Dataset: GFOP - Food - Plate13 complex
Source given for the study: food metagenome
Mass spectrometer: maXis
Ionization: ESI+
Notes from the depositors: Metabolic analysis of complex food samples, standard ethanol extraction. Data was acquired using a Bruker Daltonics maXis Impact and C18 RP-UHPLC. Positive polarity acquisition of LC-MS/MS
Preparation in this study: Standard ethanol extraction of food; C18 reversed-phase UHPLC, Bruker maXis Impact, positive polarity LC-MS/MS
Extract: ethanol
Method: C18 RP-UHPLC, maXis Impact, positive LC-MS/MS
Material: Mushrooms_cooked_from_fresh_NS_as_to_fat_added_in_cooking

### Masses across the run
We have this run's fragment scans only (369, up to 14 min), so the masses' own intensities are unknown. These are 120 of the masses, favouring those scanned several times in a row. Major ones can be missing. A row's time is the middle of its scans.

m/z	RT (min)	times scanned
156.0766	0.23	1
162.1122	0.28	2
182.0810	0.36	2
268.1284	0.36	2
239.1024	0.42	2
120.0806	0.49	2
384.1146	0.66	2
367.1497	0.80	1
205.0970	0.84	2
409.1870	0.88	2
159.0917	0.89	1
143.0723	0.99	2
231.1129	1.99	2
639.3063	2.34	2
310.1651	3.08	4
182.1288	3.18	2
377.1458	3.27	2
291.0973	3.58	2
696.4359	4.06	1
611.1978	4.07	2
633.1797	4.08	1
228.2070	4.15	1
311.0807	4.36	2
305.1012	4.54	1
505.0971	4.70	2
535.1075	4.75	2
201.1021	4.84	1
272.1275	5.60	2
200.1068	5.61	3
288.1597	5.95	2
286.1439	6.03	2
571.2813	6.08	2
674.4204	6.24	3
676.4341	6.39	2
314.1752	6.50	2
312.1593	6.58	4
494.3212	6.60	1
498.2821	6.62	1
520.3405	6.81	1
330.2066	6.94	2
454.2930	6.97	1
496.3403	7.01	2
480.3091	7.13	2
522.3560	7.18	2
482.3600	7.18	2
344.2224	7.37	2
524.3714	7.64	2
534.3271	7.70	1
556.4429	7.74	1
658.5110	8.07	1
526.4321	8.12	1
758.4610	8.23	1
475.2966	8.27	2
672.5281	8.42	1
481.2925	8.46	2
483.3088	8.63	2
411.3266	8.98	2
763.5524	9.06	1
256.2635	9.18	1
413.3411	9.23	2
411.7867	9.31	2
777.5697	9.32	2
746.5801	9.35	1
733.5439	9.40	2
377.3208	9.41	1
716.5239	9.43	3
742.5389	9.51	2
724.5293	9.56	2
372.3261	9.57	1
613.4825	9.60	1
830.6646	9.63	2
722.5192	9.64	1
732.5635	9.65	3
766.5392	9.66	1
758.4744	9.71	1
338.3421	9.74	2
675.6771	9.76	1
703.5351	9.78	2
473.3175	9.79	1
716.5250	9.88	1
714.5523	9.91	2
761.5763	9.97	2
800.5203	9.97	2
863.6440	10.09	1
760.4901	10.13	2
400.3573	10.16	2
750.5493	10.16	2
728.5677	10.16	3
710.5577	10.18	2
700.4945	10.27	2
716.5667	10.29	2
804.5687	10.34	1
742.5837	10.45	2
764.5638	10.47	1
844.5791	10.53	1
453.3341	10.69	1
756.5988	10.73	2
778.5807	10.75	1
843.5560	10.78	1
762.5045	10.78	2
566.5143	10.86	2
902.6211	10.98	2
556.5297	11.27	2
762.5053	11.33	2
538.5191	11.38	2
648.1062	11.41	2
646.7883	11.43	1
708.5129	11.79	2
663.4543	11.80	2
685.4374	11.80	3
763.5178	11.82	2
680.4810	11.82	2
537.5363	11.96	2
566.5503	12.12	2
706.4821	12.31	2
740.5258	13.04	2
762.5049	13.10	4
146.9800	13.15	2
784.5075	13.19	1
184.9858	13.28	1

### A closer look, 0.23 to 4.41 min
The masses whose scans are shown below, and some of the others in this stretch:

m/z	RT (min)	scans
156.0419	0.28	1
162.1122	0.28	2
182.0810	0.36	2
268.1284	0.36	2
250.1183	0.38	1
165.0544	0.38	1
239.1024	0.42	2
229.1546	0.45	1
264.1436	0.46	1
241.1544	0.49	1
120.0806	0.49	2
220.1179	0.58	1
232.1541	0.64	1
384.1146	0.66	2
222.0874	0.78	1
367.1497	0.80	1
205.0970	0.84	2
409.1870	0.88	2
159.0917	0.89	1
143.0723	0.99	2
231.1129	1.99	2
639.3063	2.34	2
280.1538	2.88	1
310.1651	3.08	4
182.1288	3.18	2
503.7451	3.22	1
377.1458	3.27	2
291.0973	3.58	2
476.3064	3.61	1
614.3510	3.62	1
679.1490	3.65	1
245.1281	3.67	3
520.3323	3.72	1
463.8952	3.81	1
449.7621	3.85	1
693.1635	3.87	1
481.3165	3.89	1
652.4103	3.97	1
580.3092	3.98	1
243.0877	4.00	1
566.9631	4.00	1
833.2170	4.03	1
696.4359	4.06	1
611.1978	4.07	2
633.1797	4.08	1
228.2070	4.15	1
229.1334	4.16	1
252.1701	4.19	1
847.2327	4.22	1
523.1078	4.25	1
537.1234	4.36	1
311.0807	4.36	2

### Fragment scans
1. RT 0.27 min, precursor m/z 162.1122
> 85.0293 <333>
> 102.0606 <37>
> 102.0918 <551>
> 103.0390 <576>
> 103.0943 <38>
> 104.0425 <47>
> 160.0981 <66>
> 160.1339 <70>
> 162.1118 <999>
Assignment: Composition C7H16NO3+; not identified further. This scan alone may not settle the call. (p = 0.96).
Assigned peaks: m/z 162.1118 precursor; m/z 103.0390 C4H7O3+ loss of C3H9N; m/z 102.0918 C5H12NO+ loss of C2H4O2

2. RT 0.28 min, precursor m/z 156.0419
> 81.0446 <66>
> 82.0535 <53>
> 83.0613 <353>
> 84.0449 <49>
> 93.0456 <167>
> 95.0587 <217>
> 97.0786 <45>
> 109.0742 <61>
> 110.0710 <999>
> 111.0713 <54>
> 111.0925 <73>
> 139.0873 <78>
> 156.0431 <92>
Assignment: Low-mass fragments fit 81.0446 C4H5N2+. No confident formula. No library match.

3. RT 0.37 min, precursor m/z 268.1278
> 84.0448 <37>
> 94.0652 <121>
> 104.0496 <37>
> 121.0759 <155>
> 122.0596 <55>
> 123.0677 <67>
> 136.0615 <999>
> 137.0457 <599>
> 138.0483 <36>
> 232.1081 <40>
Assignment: Ion formula probably C12H18N3O4+. This scan alone may not settle the call.

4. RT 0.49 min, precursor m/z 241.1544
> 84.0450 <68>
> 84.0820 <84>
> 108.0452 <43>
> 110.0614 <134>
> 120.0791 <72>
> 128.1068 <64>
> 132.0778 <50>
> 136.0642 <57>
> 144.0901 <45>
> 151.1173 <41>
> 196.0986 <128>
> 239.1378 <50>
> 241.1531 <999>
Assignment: Ion formula probably C12H21N2O3+. This scan alone may not settle the call.

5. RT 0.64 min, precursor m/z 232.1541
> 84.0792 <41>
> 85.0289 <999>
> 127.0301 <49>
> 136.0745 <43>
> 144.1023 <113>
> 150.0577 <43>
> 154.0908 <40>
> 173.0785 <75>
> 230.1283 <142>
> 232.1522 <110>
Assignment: Ion formula probably C11H22NO4+. The call may need more than this one scan. (p = 0.76).
Assigned peaks: m/z 232.1522 precursor; m/z 144.1023 C7H14NO2+ loss of C4H8O2; m/z 85.0289 C4H5O2+

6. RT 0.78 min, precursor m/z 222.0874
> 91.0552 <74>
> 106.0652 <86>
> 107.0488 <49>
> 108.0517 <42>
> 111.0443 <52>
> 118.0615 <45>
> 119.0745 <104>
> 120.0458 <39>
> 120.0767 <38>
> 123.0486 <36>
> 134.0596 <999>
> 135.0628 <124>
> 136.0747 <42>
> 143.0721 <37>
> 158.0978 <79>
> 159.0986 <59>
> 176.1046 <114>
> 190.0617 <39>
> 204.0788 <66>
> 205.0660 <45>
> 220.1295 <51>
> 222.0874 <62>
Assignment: Ion formula probably C10H12N3O3+. The call may need more than this one scan. (p = 0.74).
Assigned peaks: m/z 222.0874 precursor; m/z 136.0747 C8H10NO+ loss of C2H2N2O2; m/z 134.0596 C8H8NO+ loss of C2H4N2O2; m/z 118.0615 C3H8N3O2+; m/z 111.0443 C6H7O2+; m/z 107.0488 C7H7O+; m/z 106.0652 C7H8N+

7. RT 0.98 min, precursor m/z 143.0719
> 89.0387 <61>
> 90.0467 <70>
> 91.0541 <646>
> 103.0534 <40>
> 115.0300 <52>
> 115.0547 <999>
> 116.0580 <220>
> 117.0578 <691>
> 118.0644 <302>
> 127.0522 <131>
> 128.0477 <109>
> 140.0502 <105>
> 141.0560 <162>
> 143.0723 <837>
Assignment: Low-mass fragments fit 115.0547 C9H7+, 91.0541 C7H7+, 89.0387 C7H5+. Commonly read as 91.0541 (benzyl or tropylium), though other structures fit. No confident formula. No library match.

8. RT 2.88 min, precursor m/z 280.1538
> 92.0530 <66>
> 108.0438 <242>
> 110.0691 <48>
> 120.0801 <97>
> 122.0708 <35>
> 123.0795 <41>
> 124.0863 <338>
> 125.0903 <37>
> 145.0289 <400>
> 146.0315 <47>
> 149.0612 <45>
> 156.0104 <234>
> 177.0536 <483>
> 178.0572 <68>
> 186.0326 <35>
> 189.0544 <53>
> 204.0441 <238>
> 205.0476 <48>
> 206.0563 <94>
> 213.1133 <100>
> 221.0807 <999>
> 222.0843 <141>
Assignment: Losses from the precursor: C3H9N to 221.0807. Low-mass fragments fit 124.0863 C6H10N3+, 120.0801 C8H10N+. Formula candidates: C15H22NO4+ 0.45. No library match.

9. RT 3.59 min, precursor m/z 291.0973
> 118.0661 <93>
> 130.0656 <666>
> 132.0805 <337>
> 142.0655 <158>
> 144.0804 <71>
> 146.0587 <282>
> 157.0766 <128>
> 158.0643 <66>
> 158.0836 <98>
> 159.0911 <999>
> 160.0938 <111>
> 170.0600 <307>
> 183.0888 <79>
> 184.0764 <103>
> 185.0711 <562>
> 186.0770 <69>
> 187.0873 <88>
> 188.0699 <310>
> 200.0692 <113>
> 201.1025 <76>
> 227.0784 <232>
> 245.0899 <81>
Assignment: [M+H]+ of C14H14N2O5; best candidate, uncertain: Malonyltryptophan, O=C(O)CC(=O)NC(Cc1c[nH]c2ccccc12)C(=O)O. (p = 0.66). Likely class: Carboxylic acids and derivatives.
Possible structures for C14H14N2O5 [M+H]+ (probability): Malonyltryptophan, O=C(O)CC(=O)NC(Cc1c[nH]c2ccccc12)C(=O)O 0.66; something else 0.34
Assigned peaks: m/z 227.0784 C10H13NO5+•; m/z 201.1025 C12H13N2O+ loss of C2H2O4; m/z 188.0699 C11H10NO2+; m/z 187.0873 C11H11N2O+; m/z 185.0711 C11H9N2O+; m/z 184.0764 C12H10NO+; m/z 170.0600 C11H8NO+; m/z 159.0911 C10H11N2+; m/z 157.0766 C10H9N2+; m/z 144.0804 C10H10N+; m/z 142.0655 C10H8N+; m/z 132.0805 C9H10N+; m/z 130.0656 C9H8N+

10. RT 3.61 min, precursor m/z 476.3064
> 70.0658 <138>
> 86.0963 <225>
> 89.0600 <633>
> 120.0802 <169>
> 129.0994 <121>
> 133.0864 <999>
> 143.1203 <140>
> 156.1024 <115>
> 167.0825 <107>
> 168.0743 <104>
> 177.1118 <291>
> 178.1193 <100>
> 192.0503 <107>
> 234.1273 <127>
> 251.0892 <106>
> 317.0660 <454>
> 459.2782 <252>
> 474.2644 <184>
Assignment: Ion formula probably C20H46NO11+. (p = 0.73).
Assigned peaks: m/z 459.2782 C20H43O11+ loss of NH3; m/z 234.1273 C17H16N+; m/z 192.0503 C6H10NO6+; m/z 177.1118 C8H17O4+; m/z 156.1024 C8H14NO2+; m/z 133.0864 C6H13O3+; m/z 89.0600 C4H9O2+

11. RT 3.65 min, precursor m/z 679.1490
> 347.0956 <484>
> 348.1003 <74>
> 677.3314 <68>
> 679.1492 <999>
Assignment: Likely formula C28H32O18 ([M+Na]+, ion C28H32NaO18+). (p = 0.70). Likely class: Flavonoids.
Possible structures for C28H32O18 [M+Na]+ (probability): COc1c(O)cc2oc(-c3ccc(O)c(O)c3)c(OC3OC(CO)C(OC4OC(CO)C(O)C(O)C4O)C(O)C3O)c(=O)c2c1O 0.11; COc1c(O)cc(-c2oc3cc(O)cc(O)c3c(=O)c2OC2OC(CO)C(OC3OC(CO)C(O)C(O)C3O)C(O)C2O)cc1O 0.08; COc1c(O)cc2oc(-c3ccc(O)c(O)c3)c(OC3OC(CO)C(O)C(OC4OC(CO)C(O)C(O)C4O)C3O)c(=O)c2c1O 0.06; COc1c(O)cc(-c2oc3cc(O)cc(O)c3c(=O)c2OC2OC(COC3OC(CO)C(O)C(O)C3O)C(O)C(O)C2O)cc1O (in silico) 0.06; something else 0.69

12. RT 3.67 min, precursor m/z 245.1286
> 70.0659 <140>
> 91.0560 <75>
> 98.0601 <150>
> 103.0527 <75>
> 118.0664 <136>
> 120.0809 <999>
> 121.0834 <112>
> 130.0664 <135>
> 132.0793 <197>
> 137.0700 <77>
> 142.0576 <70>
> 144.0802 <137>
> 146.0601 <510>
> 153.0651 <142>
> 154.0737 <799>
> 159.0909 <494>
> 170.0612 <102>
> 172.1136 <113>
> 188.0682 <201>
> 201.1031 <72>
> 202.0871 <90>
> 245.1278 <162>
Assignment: [M+H]+ of C14H16N2O2; probably cyclo(L-Phe-D-Pro), O=C1NC(Cc2ccccc2)C(=O)N2CCCC12 or a near isomer. (p = 0.84). Likely class: Carboxylic acids and derivatives.
Assigned peaks: m/z 245.1278 precursor; m/z 159.0909 C10H11N2+ loss of C4H6O2; m/z 154.0737 C7H10N2O2+•; m/z 153.0651 C7H9N2O2+ loss of C7H8; m/z 146.0601 C9H8NO+ loss of C5H9NO; m/z 144.0802 C10H10N+; m/z 137.0700 C7H9N2O+; m/z 120.0809 C8H10N+; m/z 98.0601 C5H8NO+; m/z 70.0659 C4H8N+

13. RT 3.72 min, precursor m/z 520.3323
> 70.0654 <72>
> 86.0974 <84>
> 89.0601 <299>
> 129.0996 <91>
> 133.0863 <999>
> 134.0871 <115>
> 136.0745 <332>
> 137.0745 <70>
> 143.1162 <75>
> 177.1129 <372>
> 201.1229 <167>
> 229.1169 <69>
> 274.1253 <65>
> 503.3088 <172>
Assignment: Likely undecaethylene glycol, OCCOCCOCCOCCOCCOCCOCCOCCOCCOCCOCCO (C22H46O12, [M+NH4]+). This scan alone may not settle the call. (p = 0.76).
Possible structures for C22H46O12 [M+NH4]+ (probability): undecaethylene glycol, OCCOCCOCCOCCOCCOCCOCCOCCOCCOCCOCCO 0.76; something else 0.24
Assigned peaks: m/z 177.1129 C8H17O4+ from *CCOCCOCCOCCO; m/z 133.0863 C6H13O3+ from *CCOCCOCCO; m/z 89.0601 C4H9O2+ from *CCOCCO

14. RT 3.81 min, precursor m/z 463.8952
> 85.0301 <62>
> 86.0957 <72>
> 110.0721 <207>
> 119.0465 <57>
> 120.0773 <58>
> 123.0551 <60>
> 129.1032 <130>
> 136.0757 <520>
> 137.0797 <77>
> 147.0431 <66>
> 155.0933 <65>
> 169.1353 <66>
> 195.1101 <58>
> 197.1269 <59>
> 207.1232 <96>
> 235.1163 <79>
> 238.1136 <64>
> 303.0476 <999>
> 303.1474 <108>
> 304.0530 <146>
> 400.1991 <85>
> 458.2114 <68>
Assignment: Low-mass fragments fit 136.0757 C8H10NO+, 123.0551 C6H7N2O+, 86.0957 C5H12N+. Commonly read as 136.0757 (tyrosine immonium), though other structures fit. No confident formula. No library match.

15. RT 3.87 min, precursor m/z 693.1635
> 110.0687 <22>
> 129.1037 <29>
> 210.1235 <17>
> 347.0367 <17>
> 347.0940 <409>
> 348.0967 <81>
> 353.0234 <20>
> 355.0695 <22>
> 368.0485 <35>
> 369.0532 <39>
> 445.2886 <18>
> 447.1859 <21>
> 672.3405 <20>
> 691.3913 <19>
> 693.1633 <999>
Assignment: Likely formula C29H34O18 ([M+Na]+, ion C29H34NaO18+). (p = 0.94). Likely class: Flavonoids.
Possible structures for C29H34O18 [M+Na]+ (probability): COc1cc(-c2oc3cc(O)c(OC)c(O)c3c(=O)c2OC2OC(COC3OC(CO)C(O)C(O)C3O)C(O)C(O)C2O)ccc1O 0.11; COc1cc(-c2oc3cc(O)cc(O)c3c(=O)c2OC2OC(COC3OC(CO)C(O)C(O)C3O)C(O)C(O)C2O)cc(OC)c1O 0.07; something else 0.82
Assigned peaks: m/z 693.1633 precursor; m/z 347.0940 C12H20NaO10+; m/z 347.0367 C14H12NaO9+

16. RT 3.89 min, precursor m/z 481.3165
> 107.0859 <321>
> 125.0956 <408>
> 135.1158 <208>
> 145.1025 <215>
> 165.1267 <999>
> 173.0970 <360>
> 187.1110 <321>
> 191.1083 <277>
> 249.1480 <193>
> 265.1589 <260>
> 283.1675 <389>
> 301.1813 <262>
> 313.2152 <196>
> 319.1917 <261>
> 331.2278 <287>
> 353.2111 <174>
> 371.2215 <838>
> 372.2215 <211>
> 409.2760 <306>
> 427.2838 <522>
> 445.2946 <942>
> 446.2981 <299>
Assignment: [M+H]+ of C27H44O7; probably Ecdysterone, CC(C)(O)CCC(O)C(C)(O)C1CCC2(O)C3=CC(=O)C4CC(O)C(O)CC4(C)C3CCC12C or a near isomer. (p = 0.73). Likely class: Steroids and steroid derivatives.
Assigned peaks: m/z 445.2946 C27H41O5+ loss of 2 H2O; m/z 427.2838 C27H39O4+ loss of 3 H2O; m/z 331.2278 C21H31O3+; m/z 249.1480 C15H21O3+; m/z 187.1110 C13H15O+; m/z 165.1267 C11H17O+; m/z 135.1158 C10H15+; m/z 125.0956 C8H13O+; m/z 107.0859 C8H11+

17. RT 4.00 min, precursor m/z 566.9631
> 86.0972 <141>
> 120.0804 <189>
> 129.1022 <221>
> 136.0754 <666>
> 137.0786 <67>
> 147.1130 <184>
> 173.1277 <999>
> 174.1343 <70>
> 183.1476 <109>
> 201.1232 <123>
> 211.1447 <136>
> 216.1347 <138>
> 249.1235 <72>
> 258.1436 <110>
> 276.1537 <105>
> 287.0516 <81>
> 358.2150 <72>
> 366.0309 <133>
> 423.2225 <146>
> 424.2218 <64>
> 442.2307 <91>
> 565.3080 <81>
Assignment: Low-mass fragments fit 174.1343 C6H16N5O+, 147.1130 C6H15N2O2+, 129.1022 C6H13N2O+, 120.0804 C8H10N+. Commonly read as 120.0804 (phenylalanine immonium), though other structures fit. No confident formula. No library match.

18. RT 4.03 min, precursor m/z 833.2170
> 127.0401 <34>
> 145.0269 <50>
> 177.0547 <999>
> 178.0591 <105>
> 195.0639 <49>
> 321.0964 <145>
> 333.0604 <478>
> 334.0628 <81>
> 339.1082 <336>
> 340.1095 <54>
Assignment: [M+H]+ of C38H40O21; a weak lead is COc1cc(C=CC(=O)OC2C(OCC3OC(Oc4c(-c5ccc(O)c(O)c5)oc5cc(O)c(OC)c(O)c5c4=O)C(O)C(O)C3O)OC(CO)C(O)C2O)ccc1O or something close to it. (p = 0.53). Likely class: Flavonoids.
Possible structures for C38H40O21 [M+H]+ (probability): COc1cc(C=CC(=O)OC2C(OCC3OC(Oc4c(-c5ccc(O)c(O)c5)oc5cc(O)c(OC)c(O)c5c4=O)C(O)C(O)C3O)OC(CO)C(O)C2O)ccc1O 0.15; COc1cc(C=CC(=O)OC2C(OC3C(Oc4c(-c5ccc(O)c(O)c5)oc5cc(O)c(OC)c(O)c5c4=O)OC(CO)C(O)C3O)OC(CO)C(O)C2O)ccc1O (in silico) 0.04; something else 0.81
Assigned peaks: m/z 339.1082 C16H19O8+; m/z 333.0604 C16H13O8+; m/z 321.0964 C16H17O7+; m/z 177.0547 C10H9O3+

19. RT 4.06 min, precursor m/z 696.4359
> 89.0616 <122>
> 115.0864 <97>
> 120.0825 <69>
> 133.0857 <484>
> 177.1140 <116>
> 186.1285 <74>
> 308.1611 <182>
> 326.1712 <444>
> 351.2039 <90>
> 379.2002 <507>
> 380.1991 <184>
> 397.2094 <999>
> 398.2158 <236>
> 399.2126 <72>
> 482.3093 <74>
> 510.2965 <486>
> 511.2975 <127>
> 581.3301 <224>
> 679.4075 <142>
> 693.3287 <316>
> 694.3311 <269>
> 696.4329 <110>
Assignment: Ion formula probably C30H66NO16+. This scan alone may not settle the call.

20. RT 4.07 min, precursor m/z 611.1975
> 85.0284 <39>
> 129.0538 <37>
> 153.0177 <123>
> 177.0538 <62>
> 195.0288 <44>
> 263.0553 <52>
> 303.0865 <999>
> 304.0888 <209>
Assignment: [M+H]+ of C28H34O15; a weak lead is Hesperidin, COc1ccc(C2CC(=O)c3c(O)cc(OC4OC(COC5OC(C)C(O)C(O)C5O)C(O)C(O)C4O)cc3O2)cc1O or something close to it. (p = 0.52). Likely class: Flavonoids.
Assigned peaks: m/z 303.0865 C16H15O6+; m/z 263.0553 C13H11O6+; m/z 195.0288 C9H7O5+; m/z 177.0538 C10H9O3+; m/z 153.0177 C7H5O4+

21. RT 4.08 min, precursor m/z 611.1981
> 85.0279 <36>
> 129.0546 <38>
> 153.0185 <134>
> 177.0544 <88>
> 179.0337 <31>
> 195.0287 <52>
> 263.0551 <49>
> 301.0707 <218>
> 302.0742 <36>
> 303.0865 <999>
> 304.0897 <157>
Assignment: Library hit: Hesperidin; C28H34O15; [M+H]+; COc1ccc(C2CC(=O)c3c(O)cc(OC4OC(COC5OC(C)C(O)C(O)C5O)C(O)C(O)C4O)cc3O2)cc1O. Could also be Neohesperidin (COc1ccc(C2CC(=O)c3c(O)cc(OC4OC(CO)C(O)C(O)C4OC4OC(C)C(O)C(O)C4O)cc3O2)cc1O). Class: Flavonoids.
Assigned peaks: m/z 303.0865 C16H15O6+; m/z 301.0707 C16H13O6+; m/z 263.0551 C13H11O6+; m/z 195.0287 C9H7O5+; m/z 179.0337 C9H7O4+; m/z 177.0544 C10H9O3+; m/z 153.0185 C7H5O4+; m/z 129.0546 C6H9O3+; m/z 85.0279 C4H5O2+

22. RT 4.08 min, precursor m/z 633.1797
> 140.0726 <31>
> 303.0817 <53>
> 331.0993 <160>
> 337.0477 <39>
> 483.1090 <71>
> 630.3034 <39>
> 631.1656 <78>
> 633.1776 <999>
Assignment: Comes out with scan 21, and the two masses fit one molecule, C28H34O15, as [M+H]+ there and [M+Na]+ here. [M+Na]+ of C28H34O15; probably Hesperidin, COc1ccc(C2CC(=O)c3c(O)cc(OC4OC(COC5OC(C)C(O)C(O)C5O)C(O)C(O)C4O)cc3O2)cc1O or a near isomer. (p = 0.86). Likely class: Flavonoids.
Possible structures for C28H34O15 [M+Na]+ (probability): Hesperidin, COc1ccc(C2CC(=O)c3c(O)cc(OC4OC(COC5OC(C)C(O)C(O)C5O)C(O)C(O)C4O)cc3O2)cc1O 0.36; Clematin, COc1cc(C2CC(=O)c3c(O)cc(OC4OC(COC5OC(C)C(O)C(O)C5O)C(O)C(O)C4O)cc3O2)ccc1O 0.16; Neohesperidin, COc1ccc(C2CC(=O)c3c(O)cc(OC4OC(CO)C(O)C(O)C4OC4OC(C)C(O)C(O)C4O)cc3O2)cc1O 0.06; something else 0.42
Assigned peaks: m/z 633.1776 precursor; m/z 483.1090 C19H24NaO13+; m/z 331.0993 C12H20NaO9+

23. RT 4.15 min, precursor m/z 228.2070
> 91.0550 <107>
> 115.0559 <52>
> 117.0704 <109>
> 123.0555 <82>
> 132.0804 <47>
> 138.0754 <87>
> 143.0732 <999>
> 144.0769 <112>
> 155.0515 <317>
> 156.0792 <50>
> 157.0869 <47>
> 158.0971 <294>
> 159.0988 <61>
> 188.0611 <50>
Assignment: No confident formula. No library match.

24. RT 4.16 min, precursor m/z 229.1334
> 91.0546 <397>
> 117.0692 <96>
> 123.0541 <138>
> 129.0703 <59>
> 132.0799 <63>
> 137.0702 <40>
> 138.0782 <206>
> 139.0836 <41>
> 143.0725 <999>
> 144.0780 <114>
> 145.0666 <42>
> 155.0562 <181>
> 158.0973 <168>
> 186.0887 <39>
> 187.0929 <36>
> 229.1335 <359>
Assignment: Likely formula C14H16N2O ([M+H]+, ion C14H17N2O+). (p = 0.78).
Assigned peaks: m/z 229.1335 precursor; m/z 143.0725 C10H9N+•; m/z 138.0782 C7H10N2O+•; m/z 132.0799 C9H10N+ loss of C5H7NO; m/z 129.0703 C10H9+; m/z 117.0692 C9H9+; m/z 91.0546 C7H7+

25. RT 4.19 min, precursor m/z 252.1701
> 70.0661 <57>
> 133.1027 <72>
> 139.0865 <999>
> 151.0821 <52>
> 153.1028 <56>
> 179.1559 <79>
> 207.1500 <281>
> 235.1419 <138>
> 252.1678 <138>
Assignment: Formula candidates: C13H22N3O2+ 0.70. If right, neutral C13H21N3O2, [M+H]+. Assuming C13H22N3O2+: assigned product ions: 207.1500 C12H19N2O+, 153.1028 C8H13N2O+, 139.0865 C7H11N2O+. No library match.

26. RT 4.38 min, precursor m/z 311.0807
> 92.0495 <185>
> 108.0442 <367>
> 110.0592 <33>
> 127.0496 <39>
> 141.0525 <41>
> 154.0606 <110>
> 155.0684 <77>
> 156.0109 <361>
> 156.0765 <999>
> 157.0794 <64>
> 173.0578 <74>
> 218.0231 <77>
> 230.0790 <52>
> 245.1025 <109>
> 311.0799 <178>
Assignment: Likely Sulfadimethoxine, COc1cc(NS(=O)(=O)c2ccc(N)cc2)nc(OC)n1 (C12H14N4O4S, [M+H]+). (p = 0.79). Likely class: Benzene and substituted derivatives.
Possible structures for C12H14N4O4S [M+H]+ (probability): Sulfadimethoxine, COc1cc(NS(=O)(=O)c2ccc(N)cc2)nc(OC)n1 0.79; sulphamoprine, COc1cc(OC)nc(NS(=O)(=O)c2ccc(N)cc2)n1 0.09; Sulfadoxine, COc1ncnc(NS(=O)(=O)c2ccc(N)cc2)c1OC 0.05; something else 0.07
Assigned peaks: m/z 311.0799 precursor; m/z 245.1025 C12H13N4O2+ loss of H2O2S; m/z 218.0231 C6H8N3O4S+ from *S(=O)(=O)Nc1cc(OC)nc(OC)n1; m/z 156.0765 C6H10N3O2+ from *Nc1cc(OC)nc(OC)n1; m/z 156.0109 C6H6NO2S+ from *S(=O)(=O)c1ccc(N)cc1; m/z 154.0606 C6H8N3O2+ from *Nc1cc(OC)nc(OC)n1; m/z 108.0442 C6H6NO+; m/z 92.0495 C6H6N+ from *c1ccc(N)cc1

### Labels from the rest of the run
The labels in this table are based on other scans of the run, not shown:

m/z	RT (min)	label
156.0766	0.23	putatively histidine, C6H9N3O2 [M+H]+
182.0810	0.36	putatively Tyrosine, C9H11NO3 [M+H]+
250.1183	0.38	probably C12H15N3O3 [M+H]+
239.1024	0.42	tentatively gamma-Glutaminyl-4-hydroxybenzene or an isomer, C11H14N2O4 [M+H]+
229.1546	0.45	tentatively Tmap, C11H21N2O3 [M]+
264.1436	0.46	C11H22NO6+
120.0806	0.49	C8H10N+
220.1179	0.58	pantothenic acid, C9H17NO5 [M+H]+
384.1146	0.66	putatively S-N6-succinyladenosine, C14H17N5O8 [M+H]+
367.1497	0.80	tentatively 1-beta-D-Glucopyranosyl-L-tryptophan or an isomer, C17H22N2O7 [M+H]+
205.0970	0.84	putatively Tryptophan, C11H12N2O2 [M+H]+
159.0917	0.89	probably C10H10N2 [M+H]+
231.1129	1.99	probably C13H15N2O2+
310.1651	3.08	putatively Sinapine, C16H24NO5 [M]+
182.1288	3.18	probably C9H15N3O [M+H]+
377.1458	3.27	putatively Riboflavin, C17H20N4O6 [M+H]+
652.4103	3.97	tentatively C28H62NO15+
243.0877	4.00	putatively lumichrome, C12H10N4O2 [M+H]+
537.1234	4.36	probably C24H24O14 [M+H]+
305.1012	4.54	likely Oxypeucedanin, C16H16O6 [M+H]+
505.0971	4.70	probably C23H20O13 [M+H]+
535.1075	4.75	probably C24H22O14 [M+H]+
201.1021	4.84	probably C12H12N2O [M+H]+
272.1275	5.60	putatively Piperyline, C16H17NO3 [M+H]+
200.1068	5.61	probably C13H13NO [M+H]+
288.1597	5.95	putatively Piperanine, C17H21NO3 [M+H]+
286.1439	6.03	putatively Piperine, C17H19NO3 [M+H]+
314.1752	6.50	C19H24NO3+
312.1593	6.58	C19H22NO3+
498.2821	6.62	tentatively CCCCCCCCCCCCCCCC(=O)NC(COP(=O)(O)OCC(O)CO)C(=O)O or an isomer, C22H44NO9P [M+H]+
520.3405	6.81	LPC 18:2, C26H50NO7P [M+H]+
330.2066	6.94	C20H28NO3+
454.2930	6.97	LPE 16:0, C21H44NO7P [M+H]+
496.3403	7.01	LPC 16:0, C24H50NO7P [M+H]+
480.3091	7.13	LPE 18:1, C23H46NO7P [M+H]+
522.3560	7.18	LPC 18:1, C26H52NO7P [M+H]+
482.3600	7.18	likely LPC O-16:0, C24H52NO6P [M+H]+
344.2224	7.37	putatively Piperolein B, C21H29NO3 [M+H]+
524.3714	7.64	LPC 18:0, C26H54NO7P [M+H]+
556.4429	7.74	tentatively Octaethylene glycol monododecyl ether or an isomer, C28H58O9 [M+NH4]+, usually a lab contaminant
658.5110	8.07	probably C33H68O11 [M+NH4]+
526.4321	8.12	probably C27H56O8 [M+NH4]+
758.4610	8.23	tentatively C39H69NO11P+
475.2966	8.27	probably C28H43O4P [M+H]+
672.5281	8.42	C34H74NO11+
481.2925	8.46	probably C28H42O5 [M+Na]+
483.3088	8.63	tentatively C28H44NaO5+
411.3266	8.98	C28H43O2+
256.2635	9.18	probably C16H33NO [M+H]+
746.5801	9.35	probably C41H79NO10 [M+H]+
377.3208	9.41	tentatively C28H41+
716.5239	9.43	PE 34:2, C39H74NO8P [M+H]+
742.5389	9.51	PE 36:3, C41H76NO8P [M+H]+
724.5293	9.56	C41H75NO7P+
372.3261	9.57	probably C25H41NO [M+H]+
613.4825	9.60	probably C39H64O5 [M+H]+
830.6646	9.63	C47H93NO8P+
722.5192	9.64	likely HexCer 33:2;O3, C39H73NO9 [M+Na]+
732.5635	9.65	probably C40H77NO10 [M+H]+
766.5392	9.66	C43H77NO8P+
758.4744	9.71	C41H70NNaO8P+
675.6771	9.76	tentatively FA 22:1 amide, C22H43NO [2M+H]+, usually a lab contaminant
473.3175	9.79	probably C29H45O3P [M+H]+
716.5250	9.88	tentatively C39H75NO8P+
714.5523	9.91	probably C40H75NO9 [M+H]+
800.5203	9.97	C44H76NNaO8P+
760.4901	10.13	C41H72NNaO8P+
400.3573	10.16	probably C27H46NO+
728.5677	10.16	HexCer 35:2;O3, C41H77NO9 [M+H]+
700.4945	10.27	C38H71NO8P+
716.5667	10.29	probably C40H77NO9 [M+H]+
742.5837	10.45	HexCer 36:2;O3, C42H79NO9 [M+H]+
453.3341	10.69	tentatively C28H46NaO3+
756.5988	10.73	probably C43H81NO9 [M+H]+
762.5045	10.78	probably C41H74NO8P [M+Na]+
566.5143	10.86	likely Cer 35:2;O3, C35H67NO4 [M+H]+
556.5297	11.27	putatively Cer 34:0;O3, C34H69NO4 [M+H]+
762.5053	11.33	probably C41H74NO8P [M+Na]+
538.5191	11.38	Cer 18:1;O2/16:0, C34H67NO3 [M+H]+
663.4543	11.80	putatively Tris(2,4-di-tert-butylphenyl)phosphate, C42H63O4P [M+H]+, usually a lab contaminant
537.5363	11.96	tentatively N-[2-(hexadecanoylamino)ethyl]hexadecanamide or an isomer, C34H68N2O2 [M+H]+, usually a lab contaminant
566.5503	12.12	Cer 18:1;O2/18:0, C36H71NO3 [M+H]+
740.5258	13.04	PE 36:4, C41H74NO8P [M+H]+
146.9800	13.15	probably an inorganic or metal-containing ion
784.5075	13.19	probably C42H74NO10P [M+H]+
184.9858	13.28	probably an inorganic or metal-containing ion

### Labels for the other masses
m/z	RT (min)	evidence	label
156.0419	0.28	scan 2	no label
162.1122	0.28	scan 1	probably C7H16NO3+
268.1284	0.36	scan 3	tentatively C12H18N3O4+
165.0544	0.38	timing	probably [M+H-NH3]+ of the molecule that gives 182.0810 (putatively Tyrosine)
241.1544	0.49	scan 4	tentatively C12H21N2O3+
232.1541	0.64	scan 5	tentatively C11H22NO4+
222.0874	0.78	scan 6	tentatively C10H12N3O3+
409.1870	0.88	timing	probably [2M+H]+ of the molecule that gives 205.0970 (putatively Tryptophan)
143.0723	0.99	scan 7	no label
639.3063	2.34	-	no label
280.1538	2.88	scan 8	no label
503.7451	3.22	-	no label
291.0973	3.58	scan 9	tentatively Malonyltryptophan, C14H14N2O5 [M+H]+
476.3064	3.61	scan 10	tentatively C20H46NO11+
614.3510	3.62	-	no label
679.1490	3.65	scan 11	probably C28H32O18 [M+Na]+
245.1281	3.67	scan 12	likely cyclo(L-Phe-D-Pro) or an isomer, C14H16N2O2 [M+H]+
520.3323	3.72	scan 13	likely undecaethylene glycol, C22H46O12 [M+NH4]+, usually a lab contaminant
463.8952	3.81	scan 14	no label
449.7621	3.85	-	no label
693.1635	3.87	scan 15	probably C29H34O18 [M+Na]+
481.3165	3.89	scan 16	likely Ecdysterone or an isomer, C27H44O7 [M+H]+
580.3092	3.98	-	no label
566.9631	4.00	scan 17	no label
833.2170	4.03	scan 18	tentatively COc1cc(C=CC(=O)OC2C(OCC3OC(Oc4c(-c5ccc(O)c(O)c5)oc5cc(O)c(OC)c(O)c5c4=O)C(O)C(O)C3O)OC(CO)C(O)C2O)ccc1O or an isomer, C38H40O21 [M+H]+
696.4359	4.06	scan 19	tentatively C30H66NO16+
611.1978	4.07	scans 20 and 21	putatively Hesperidin or an isomer, C28H34O15 [M+H]+
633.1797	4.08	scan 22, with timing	probably [M+Na]+ of the molecule that gives 611.1978 (putatively Hesperidin or an isomer)
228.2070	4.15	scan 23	no label
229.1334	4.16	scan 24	probably C14H16N2O [M+H]+
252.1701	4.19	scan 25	no label
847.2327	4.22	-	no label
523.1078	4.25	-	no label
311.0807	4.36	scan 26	likely Sulfadimethoxine, C12H14N4O4S [M+H]+, often an added standard
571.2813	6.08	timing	probably [2M+H]+ of the molecule that gives 286.1439 (putatively Piperine)
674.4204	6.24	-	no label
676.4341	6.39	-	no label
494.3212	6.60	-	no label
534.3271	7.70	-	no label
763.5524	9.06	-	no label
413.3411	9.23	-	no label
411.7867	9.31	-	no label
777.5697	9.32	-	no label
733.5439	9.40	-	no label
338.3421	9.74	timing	probably [M+H]+ of the molecule that gives 675.6771 (tentatively FA 22:1 amide), usually a lab contaminant
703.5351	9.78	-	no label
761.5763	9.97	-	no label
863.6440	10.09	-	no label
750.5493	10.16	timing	probably [M+Na]+ of the molecule that gives 728.5677 (HexCer 35:2;O3)
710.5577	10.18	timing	probably [M+H-H2O]+ of the molecule that gives 728.5677 (HexCer 35:2;O3)
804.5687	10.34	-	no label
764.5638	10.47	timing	probably [M+Na]+ of the molecule that gives 742.5837 (HexCer 36:2;O3)
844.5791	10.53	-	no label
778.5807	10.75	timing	probably [M+Na]+ of the molecule that gives 756.5988 (C43H81NO9)
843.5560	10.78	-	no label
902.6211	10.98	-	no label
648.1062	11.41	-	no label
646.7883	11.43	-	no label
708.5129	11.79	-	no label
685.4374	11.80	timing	probably [M+Na]+ of the molecule that gives 663.4543 (putatively Tris(2,4-di-tert-butylphenyl)phosphate), usually a lab contaminant
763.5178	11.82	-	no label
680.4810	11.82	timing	probably [M+NH4]+ of the molecule that gives 663.4543 (putatively Tris(2,4-di-tert-butylphenyl)phosphate), usually a lab contaminant
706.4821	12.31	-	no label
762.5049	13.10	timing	probably [M+Na]+ of the molecule that gives 740.5258 (PE 36:4)

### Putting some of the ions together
- At 0.36 min, 2 masses probably come from one molecule, putatively Tyrosine (C9H11NO3): 182.0810 [M+H]+ and 165.0544 [M+H-NH3]+.
- At 0.84 min, 2 masses probably come from one molecule, putatively Tryptophan (C11H12N2O2): 205.0970 [M+H]+ and 409.1870 [2M+H]+.
- At 4.07 min, 2 masses probably come from one molecule, putatively Hesperidin or an isomer (C28H34O15): 611.1978 [M+H]+ and 633.1797 [M+Na]+.
- At 6.03 min, 2 masses probably come from one molecule, putatively Piperine (C17H19NO3): 286.1439 [M+H]+ and 571.2813 [2M+H]+.
- At 9.76 min, 2 masses probably come from one molecule, tentatively FA 22:1 amide (C22H43NO), usually a lab contaminant: 675.6771 [2M+H]+ and 338.3421 [M+H]+.
- At 10.16 min, 3 masses probably come from one molecule, HexCer 35:2;O3 (C41H77NO9): 728.5677 [M+H]+, 750.5493 [M+Na]+ and 710.5577 [M+H-H2O]+.
- At 10.45 min, 2 masses probably come from one molecule, HexCer 36:2;O3 (C42H79NO9): 742.5837 [M+H]+ and 764.5638 [M+Na]+.
- At 10.73 min, 2 masses probably come from one molecule, C43H81NO9: 756.5988 [M+H]+ and 778.5807 [M+Na]+.
- At 11.80 min, 3 masses probably come from one molecule, putatively Tris(2,4-di-tert-butylphenyl)phosphate (C42H63O4P), usually a lab contaminant: 663.4543 [M+H]+, 685.4374 [M+Na]+ and 680.4810 [M+NH4]+.
- At 13.04 min, 2 masses probably come from one molecule, PE 36:4 (C41H74NO8P): 740.5258 [M+H]+ and 762.5049 [M+Na]+.